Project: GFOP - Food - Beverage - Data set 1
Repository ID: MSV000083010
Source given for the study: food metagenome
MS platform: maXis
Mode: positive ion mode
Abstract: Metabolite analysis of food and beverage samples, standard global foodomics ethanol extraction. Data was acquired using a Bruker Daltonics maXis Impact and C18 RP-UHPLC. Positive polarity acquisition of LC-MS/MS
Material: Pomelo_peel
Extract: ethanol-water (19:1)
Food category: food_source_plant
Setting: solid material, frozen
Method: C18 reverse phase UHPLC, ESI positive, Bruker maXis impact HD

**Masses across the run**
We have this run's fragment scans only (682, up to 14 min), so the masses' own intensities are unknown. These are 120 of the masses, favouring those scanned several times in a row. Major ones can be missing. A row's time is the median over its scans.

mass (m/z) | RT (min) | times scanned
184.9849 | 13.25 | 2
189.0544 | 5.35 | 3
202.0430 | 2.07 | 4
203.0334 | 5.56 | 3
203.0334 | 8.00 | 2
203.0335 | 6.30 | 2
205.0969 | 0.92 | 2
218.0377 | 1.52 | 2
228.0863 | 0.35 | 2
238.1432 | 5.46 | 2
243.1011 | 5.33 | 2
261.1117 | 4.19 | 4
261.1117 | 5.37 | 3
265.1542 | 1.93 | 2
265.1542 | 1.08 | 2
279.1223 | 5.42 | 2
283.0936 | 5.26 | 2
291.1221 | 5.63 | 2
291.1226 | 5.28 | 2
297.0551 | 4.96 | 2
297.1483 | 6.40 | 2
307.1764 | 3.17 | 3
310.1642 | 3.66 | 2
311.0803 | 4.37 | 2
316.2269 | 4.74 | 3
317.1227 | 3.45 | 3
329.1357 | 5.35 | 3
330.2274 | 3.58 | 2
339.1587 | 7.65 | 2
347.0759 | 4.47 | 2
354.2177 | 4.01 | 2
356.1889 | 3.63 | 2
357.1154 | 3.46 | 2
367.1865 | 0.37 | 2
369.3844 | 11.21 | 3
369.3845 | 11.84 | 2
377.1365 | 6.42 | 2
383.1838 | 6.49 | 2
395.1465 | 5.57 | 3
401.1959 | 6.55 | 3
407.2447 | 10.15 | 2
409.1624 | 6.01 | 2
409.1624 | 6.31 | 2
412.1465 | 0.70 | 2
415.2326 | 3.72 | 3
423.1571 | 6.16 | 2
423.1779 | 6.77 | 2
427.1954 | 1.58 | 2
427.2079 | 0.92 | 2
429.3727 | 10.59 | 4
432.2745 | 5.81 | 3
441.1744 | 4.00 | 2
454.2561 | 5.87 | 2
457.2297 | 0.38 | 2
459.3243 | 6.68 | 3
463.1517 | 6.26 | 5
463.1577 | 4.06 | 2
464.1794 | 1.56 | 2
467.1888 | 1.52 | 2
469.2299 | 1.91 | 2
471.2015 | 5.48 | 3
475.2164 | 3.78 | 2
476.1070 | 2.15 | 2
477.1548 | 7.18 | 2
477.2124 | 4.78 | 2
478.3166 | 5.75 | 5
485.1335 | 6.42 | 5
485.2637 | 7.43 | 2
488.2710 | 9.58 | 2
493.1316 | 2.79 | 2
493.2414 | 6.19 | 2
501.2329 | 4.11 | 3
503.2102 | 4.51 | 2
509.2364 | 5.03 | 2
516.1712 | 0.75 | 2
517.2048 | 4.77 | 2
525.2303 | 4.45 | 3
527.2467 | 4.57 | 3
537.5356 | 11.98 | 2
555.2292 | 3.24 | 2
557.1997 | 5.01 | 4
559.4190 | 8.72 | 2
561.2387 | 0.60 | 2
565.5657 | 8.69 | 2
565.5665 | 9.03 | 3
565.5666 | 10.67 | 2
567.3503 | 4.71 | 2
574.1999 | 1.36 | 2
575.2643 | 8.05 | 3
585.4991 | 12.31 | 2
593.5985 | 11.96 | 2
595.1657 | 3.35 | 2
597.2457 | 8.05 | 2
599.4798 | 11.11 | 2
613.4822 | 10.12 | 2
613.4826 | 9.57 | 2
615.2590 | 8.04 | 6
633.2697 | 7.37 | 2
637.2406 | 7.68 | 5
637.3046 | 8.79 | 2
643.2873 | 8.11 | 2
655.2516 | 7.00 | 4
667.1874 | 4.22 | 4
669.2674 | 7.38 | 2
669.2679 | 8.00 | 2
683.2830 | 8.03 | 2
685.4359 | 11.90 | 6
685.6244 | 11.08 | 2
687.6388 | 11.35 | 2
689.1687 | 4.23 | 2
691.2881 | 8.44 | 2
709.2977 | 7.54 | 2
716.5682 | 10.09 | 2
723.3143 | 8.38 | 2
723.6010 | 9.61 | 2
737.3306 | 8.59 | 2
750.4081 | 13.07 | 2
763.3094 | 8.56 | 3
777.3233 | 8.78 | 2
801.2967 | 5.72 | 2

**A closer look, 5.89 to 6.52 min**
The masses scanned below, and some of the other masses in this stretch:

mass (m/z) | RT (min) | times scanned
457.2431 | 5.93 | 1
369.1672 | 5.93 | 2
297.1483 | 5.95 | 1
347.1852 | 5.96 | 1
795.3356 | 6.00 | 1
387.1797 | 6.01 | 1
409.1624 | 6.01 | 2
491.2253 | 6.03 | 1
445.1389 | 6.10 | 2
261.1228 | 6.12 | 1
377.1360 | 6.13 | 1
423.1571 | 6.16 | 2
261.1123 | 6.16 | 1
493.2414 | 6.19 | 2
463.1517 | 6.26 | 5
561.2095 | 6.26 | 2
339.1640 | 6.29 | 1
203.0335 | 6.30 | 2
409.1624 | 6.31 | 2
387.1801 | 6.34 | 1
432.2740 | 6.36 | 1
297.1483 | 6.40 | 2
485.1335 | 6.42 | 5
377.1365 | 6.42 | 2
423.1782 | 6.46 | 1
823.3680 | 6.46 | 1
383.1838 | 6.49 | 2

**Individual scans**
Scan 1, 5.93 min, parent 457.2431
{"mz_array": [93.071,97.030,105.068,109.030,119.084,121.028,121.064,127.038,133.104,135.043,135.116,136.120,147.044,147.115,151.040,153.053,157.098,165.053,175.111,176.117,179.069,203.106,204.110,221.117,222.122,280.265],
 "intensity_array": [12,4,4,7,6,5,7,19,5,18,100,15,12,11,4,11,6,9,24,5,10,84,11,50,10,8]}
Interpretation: By mass alone: 135.116 C10H15+, 121.064 C8H9O+.

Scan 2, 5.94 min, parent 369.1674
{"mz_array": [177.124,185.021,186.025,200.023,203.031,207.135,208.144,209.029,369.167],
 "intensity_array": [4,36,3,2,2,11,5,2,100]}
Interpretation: Tentatively COC(C)(C)C(O)CCC(C)=CCOc1ccc2ccc(=O)oc2c1 (C20H26O5, [M+Na]+). Confidence 0.53.
Candidates for C20H26O5 [M+Na]+, with the chance of each: COC(C)(C)C(O)CCC(C)=CCOc1ccc2ccc(=O)oc2c1: 53%; something else: 47%
Assigned peaks: m/z 369.167 precursor; m/z 207.135 C11H20NaO2+; m/z 203.031 C9H8NaO4+; m/z 185.021 C9H6NaO3+; m/z 177.124 C10H18NaO+

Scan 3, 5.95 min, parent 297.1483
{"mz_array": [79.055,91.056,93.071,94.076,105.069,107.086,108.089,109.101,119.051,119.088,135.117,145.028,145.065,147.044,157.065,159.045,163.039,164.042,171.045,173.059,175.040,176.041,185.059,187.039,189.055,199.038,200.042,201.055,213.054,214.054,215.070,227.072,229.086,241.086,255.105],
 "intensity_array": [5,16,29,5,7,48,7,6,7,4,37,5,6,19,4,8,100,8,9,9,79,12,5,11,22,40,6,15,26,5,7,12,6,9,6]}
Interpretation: Ion formula C19H21O3+; adduct and structure open. Confidence 1.00. Likely class: Prenol lipids.
Assigned peaks: m/z 241.086 C15H13O3+; m/z 229.086 C14H13O3+; m/z 215.070 C13H11O3+; m/z 213.054 C13H9O3+; m/z 201.055 C12H9O3+; m/z 189.055 C11H9O3+; m/z 187.039 C11H7O3+; m/z 185.059 C12H9O2+; m/z 173.059 C11H9O2+; m/z 171.045 C11H7O2+; m/z 163.039 C9H7O3+; m/z 157.065 C11H9O+; m/z 147.044 C9H7O2+; m/z 145.065 C10H9O+; m/z 145.028 C9H5O2+; m/z 135.117 C10H15+; m/z 109.101 C8H13+; m/z 107.086 C8H11+; m/z 105.069 C8H9+; m/z 93.071 C7H9+

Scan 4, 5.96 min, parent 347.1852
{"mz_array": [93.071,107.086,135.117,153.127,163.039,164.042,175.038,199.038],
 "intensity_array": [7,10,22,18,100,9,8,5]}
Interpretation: Appears at about the same time as scan 2, and the two masses fit one molecule, C20H26O5, as [M+Na]+ there and [M+H]+ here. The ion is then C20H27O5+.
Candidates for C20H26O5 [M+H]+, with the chance of each: COC(C)(C)C(O)CCC(C)=CCOc1ccc2ccc(=O)oc2c1: 46%; something else: 54%
Assigned peaks: m/z 175.038 C10H7O3+; m/z 163.039 C9H7O3+; m/z 153.127 C10H17O+; m/z 135.117 C10H15+; m/z 107.086 C8H11+

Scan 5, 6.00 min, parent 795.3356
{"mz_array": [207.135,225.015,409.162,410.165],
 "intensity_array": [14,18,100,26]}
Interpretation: C44H52NaO12+; most likely C22H26O6 as [2M+Na]+. No structure assigned. This ion alone may not settle the call. Confidence 0.86.
Assigned peaks: m/z 409.162 C22H26NaO6+; m/z 225.015 C11H6NaO4+; m/z 207.135 C11H20NaO2+

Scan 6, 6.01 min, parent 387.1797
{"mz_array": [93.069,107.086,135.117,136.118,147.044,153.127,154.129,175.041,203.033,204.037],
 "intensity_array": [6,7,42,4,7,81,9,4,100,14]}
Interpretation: Appears at about the same time as scan 5, and together they fit one molecule, C22H26O6, as [2M+Na]+ there and [M+H]+ here. [M+H]+ of C22H26O6; a weak lead is COC(CCC(C)=CCOc1c2ccoc2cc2oc(=O)ccc12)C(C)(C)O or something close to it. Confidence 0.52.
Assigned peaks: m/z 203.033 C11H7O4+; m/z 153.127 C10H17O+; m/z 147.044 C9H7O2+; m/z 135.117 C10H15+; m/z 107.086 C8H11+

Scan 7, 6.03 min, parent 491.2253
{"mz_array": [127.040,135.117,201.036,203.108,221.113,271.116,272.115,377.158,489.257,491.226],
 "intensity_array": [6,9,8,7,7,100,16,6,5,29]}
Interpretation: C24H36NaO9+; most likely C24H36O9 as [M+Na]+. No structure assigned. A better scan would help confirm this. Confidence 0.82.
Assigned peaks: m/z 491.226 precursor; m/z 271.116 C11H20NaO6+; m/z 135.117 C10H15+

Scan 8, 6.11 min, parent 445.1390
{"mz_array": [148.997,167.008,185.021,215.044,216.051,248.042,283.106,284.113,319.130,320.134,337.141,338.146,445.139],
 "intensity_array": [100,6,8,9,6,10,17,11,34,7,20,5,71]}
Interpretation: C21H27NaO7P+; most likely C21H27O7P as [M+Na]+. No structure assigned. Confidence 0.97.
Candidates for C21H27O7P [M+Na]+, with the chance of each: CCOP(=O)(O)OCC(C)=CCCC(C)=CCOc1ccc2ccc(=O)oc2c1 (in silico): 17%; something else: 83%
Assigned peaks: m/z 445.139 precursor; m/z 337.141 C19H22NaO4+; m/z 283.106 C12H21NaO4P+; m/z 215.044 C7H13NaO4P+; m/z 167.008 C2H9NaO5P+; m/z 148.997 C2H7NaO4P+

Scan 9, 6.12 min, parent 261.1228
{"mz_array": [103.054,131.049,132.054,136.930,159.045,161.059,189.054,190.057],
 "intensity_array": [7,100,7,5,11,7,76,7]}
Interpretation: C14H17N2O3+; most likely C14H16N2O3 as [M+H]+. No structure assigned. Confidence 0.77.
Candidates for C14H16N2O3 [M+H]+, with the chance of each: CCOC(=O)C1=C(C)NC(=O)NC1c1ccccc1: 16%; something else: 84%
Assigned peaks: m/z 189.054 C11H9O3+; m/z 161.059 C10H9O2+; m/z 159.045 C10H7O2+; m/z 131.049 C9H7O+; m/z 103.054 C8H7+

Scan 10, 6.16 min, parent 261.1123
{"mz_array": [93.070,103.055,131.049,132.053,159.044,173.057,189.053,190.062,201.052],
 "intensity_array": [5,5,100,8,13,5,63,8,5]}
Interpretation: C15H17O4+; most likely C15H16O4 as [M+H]+. No structure assigned. Confidence 0.74. Likely class: Coumarins and derivatives.
Candidates, with the chance of each: Meranzin, COc1ccc2ccc(=O)oc2c1CC(O)C(C)(C)O as [M+H-H2O]+: 13%; Isomeranzin, COc1ccc2ccc(=O)oc2c1CC(=O)C(C)C as [M+H]+: 9%; Meranzin, COc1ccc2ccc(=O)oc2c1CC1OC1(C)C as [M+H]+: 8%; something else: 70%
Assigned peaks: m/z 189.053 C11H9O3+; m/z 159.044 C10H7O2+; m/z 131.049 C9H7O+; m/z 103.055 C8H7+; m/z 93.070 C7H9+

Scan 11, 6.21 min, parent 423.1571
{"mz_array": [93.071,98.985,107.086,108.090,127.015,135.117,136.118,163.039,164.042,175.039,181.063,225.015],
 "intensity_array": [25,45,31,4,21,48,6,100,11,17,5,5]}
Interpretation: Appears at about the same time as scan 8, and the two masses fit one molecule, C21H27O7P, as [M+Na]+ there and [M+H]+ here. The ion is then C21H28O7P+.
Assigned peaks: m/z 225.015 C6H10O7P+; m/z 181.063 C6H14O4P+; m/z 175.039 C10H7O3+; m/z 163.039 C9H7O3+; m/z 135.117 C10H15+; m/z 127.015 C2H8O4P+; m/z 107.086 C8H11+; m/z 98.985 H4O4P+

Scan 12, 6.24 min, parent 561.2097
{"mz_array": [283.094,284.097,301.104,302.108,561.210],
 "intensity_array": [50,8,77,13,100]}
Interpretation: C30H34NaO9+; most likely C30H34O9 as [M+Na]+. No structure assigned. Confidence 0.83.
Candidates for C30H34O9 [M+Na]+, with the chance of each: COc1ccc2c(c1CC(O)C(C)(C)O)OC1(C=C2)OC(Cc2c(OC)ccc3ccc(=O)oc23)C(C)(C)O1: 22%; COc1ccc2ccc(=O)oc2c1CC(OC(Cc1c(OC)ccc2ccc(=O)oc12)C(C)(C)O)C(C)(C)O (in silico): 7%; C=C(C(=O)OC1CC(=O)C(C2OC(=O)C(=C)C2CCC(C)=O)=C1C)C(C=C1C(=O)C=CC1(C)O)CCC(C)=O: 6%; something else: 65%
Assigned peaks: m/z 561.210 precursor; m/z 301.104 C15H18NaO5+; m/z 283.094 C15H16NaO4+

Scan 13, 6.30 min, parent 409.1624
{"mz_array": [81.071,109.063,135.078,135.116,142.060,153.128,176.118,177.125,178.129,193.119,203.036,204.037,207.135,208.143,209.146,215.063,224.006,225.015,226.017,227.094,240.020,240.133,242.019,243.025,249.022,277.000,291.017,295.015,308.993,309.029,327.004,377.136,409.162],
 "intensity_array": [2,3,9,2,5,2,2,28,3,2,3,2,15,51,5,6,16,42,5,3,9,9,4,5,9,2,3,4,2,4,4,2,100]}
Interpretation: Ion formula C22H26NaO6+; adduct and structure open.

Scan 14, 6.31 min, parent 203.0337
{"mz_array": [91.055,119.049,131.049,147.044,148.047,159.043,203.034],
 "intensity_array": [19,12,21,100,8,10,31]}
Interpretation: Ion formula C11H7O4+; adduct and structure open. Confidence 1.00. Likely class: Coumarins and derivatives.
Assigned peaks: m/z 203.034 precursor; m/z 159.043 C10H7O2+; m/z 147.044 C9H7O2+; m/z 131.049 C9H7O+; m/z 119.049 C8H7O+

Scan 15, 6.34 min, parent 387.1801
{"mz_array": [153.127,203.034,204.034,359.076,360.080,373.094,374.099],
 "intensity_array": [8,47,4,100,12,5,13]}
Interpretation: C22H27O6+; most likely C22H26O6 as [M+H]+. No structure assigned. Some main peaks are unassigned, so the spectrum may be mixed.

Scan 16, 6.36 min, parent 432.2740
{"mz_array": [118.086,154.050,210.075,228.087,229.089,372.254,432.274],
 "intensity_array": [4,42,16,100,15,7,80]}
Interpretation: Formula candidates: C25H38NO5+ 0.86. Under C25H38NO5+: peaks explained: 372.254 C23H34NO3+, 228.087 C10H14NO5+, 210.075 C10H12NO4+, 154.050 C7H8NO3+, 118.086 C5H12NO2+.

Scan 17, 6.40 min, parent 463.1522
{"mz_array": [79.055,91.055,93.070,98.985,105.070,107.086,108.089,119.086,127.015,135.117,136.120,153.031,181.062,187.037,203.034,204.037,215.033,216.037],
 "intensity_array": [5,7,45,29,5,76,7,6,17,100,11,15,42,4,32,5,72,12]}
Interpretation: By mass alone: 135.117 C10H15+, 119.086 C9H11+, 107.086 C8H11+, 93.070 C7H9+.

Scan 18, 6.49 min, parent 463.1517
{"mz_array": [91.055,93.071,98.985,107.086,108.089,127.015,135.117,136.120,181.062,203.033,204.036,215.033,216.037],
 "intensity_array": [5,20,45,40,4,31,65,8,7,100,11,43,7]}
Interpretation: By mass alone: 135.117 C10H15+, 107.086 C8H11+, 91.055 C7H7+.

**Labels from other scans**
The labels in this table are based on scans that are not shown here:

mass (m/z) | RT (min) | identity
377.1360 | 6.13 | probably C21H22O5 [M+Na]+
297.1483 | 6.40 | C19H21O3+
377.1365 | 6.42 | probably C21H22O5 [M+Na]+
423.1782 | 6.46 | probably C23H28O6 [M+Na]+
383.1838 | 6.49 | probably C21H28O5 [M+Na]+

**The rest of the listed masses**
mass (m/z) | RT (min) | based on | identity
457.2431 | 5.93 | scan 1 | not assigned
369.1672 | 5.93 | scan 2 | tentatively COC(C)(C)C(O)CCC(C)=CCOc1ccc2ccc(=O)oc2c1, C20H26O5 [M+Na]+
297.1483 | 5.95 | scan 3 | C19H21O3+
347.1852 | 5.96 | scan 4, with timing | probably [M+H]+ of the molecule that gives 369.1672 (tentatively COC(C)(C)C(O)CCC(C)=CCOc1ccc2ccc(=O)oc2c1)
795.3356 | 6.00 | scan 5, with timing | probably [2M+Na]+ of the molecule that gives 387.1797 (C22H26O6)
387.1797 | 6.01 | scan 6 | tentatively COC(CCC(C)=CCOc1c2ccoc2cc2oc(=O)ccc12)C(C)(C)O or an isomer, C22H26O6 [M+H]+
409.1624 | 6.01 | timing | probably [M+Na]+ of the molecule that gives 387.1797 (C22H26O6)
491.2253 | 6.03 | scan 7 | probably C24H36O9 [M+Na]+
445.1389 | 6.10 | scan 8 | probably C21H27O7P [M+Na]+
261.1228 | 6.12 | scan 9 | probably C14H16N2O3 [M+H]+
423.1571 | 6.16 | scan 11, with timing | probably [M+H]+ of the molecule that gives 445.1389 (C21H27O7P)
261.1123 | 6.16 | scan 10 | probably C15H16O4 [M+H]+
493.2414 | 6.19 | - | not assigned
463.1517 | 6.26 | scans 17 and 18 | not assigned
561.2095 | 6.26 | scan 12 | probably C30H34O9 [M+Na]+
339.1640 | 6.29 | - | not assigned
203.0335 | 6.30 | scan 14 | C11H7O4+
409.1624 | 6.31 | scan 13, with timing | probably [M+Na]+ of the molecule that gives 387.1801 (C22H26O6)
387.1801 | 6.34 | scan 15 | probably C22H26O6 [M+H]+ (the spectrum may be mixed)
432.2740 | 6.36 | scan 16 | not assigned
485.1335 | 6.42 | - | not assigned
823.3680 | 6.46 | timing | probably [2M+Na]+ of the molecule that gives 423.1782 (C23H28O6)

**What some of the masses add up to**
- At 5.93 min, 2 masses probably come from one molecule, tentatively COC(C)(C)C(O)CCC(C)=CCOc1ccc2ccc(=O)oc2c1 (C20H26O5): 369.1672 [M+Na]+ and 347.1852 [M+H]+.
- At 6.01 min, 3 masses probably come from one molecule, tentatively COC(CCC(C)=CCOc1c2ccoc2cc2oc(=O)ccc12)C(C)(C)O or an isomer (C22H26O6): 387.1797 [M+H]+, 409.1624 [M+Na]+ and 795.3356 [2M+Na]+.
- At 6.10 min, 2 masses probably come from one molecule, C21H27O7P: 445.1389 [M+Na]+ and 423.1571 [M+H]+.
- At 6.34 min, 2 masses probably come from one molecule, C22H26O6: 387.1801 [M+H]+ and 409.1624 [M+Na]+.
- At 6.46 min, 2 masses probably come from one molecule, C23H28O6: 423.1782 [M+Na]+ and 823.3680 [2M+Na]+.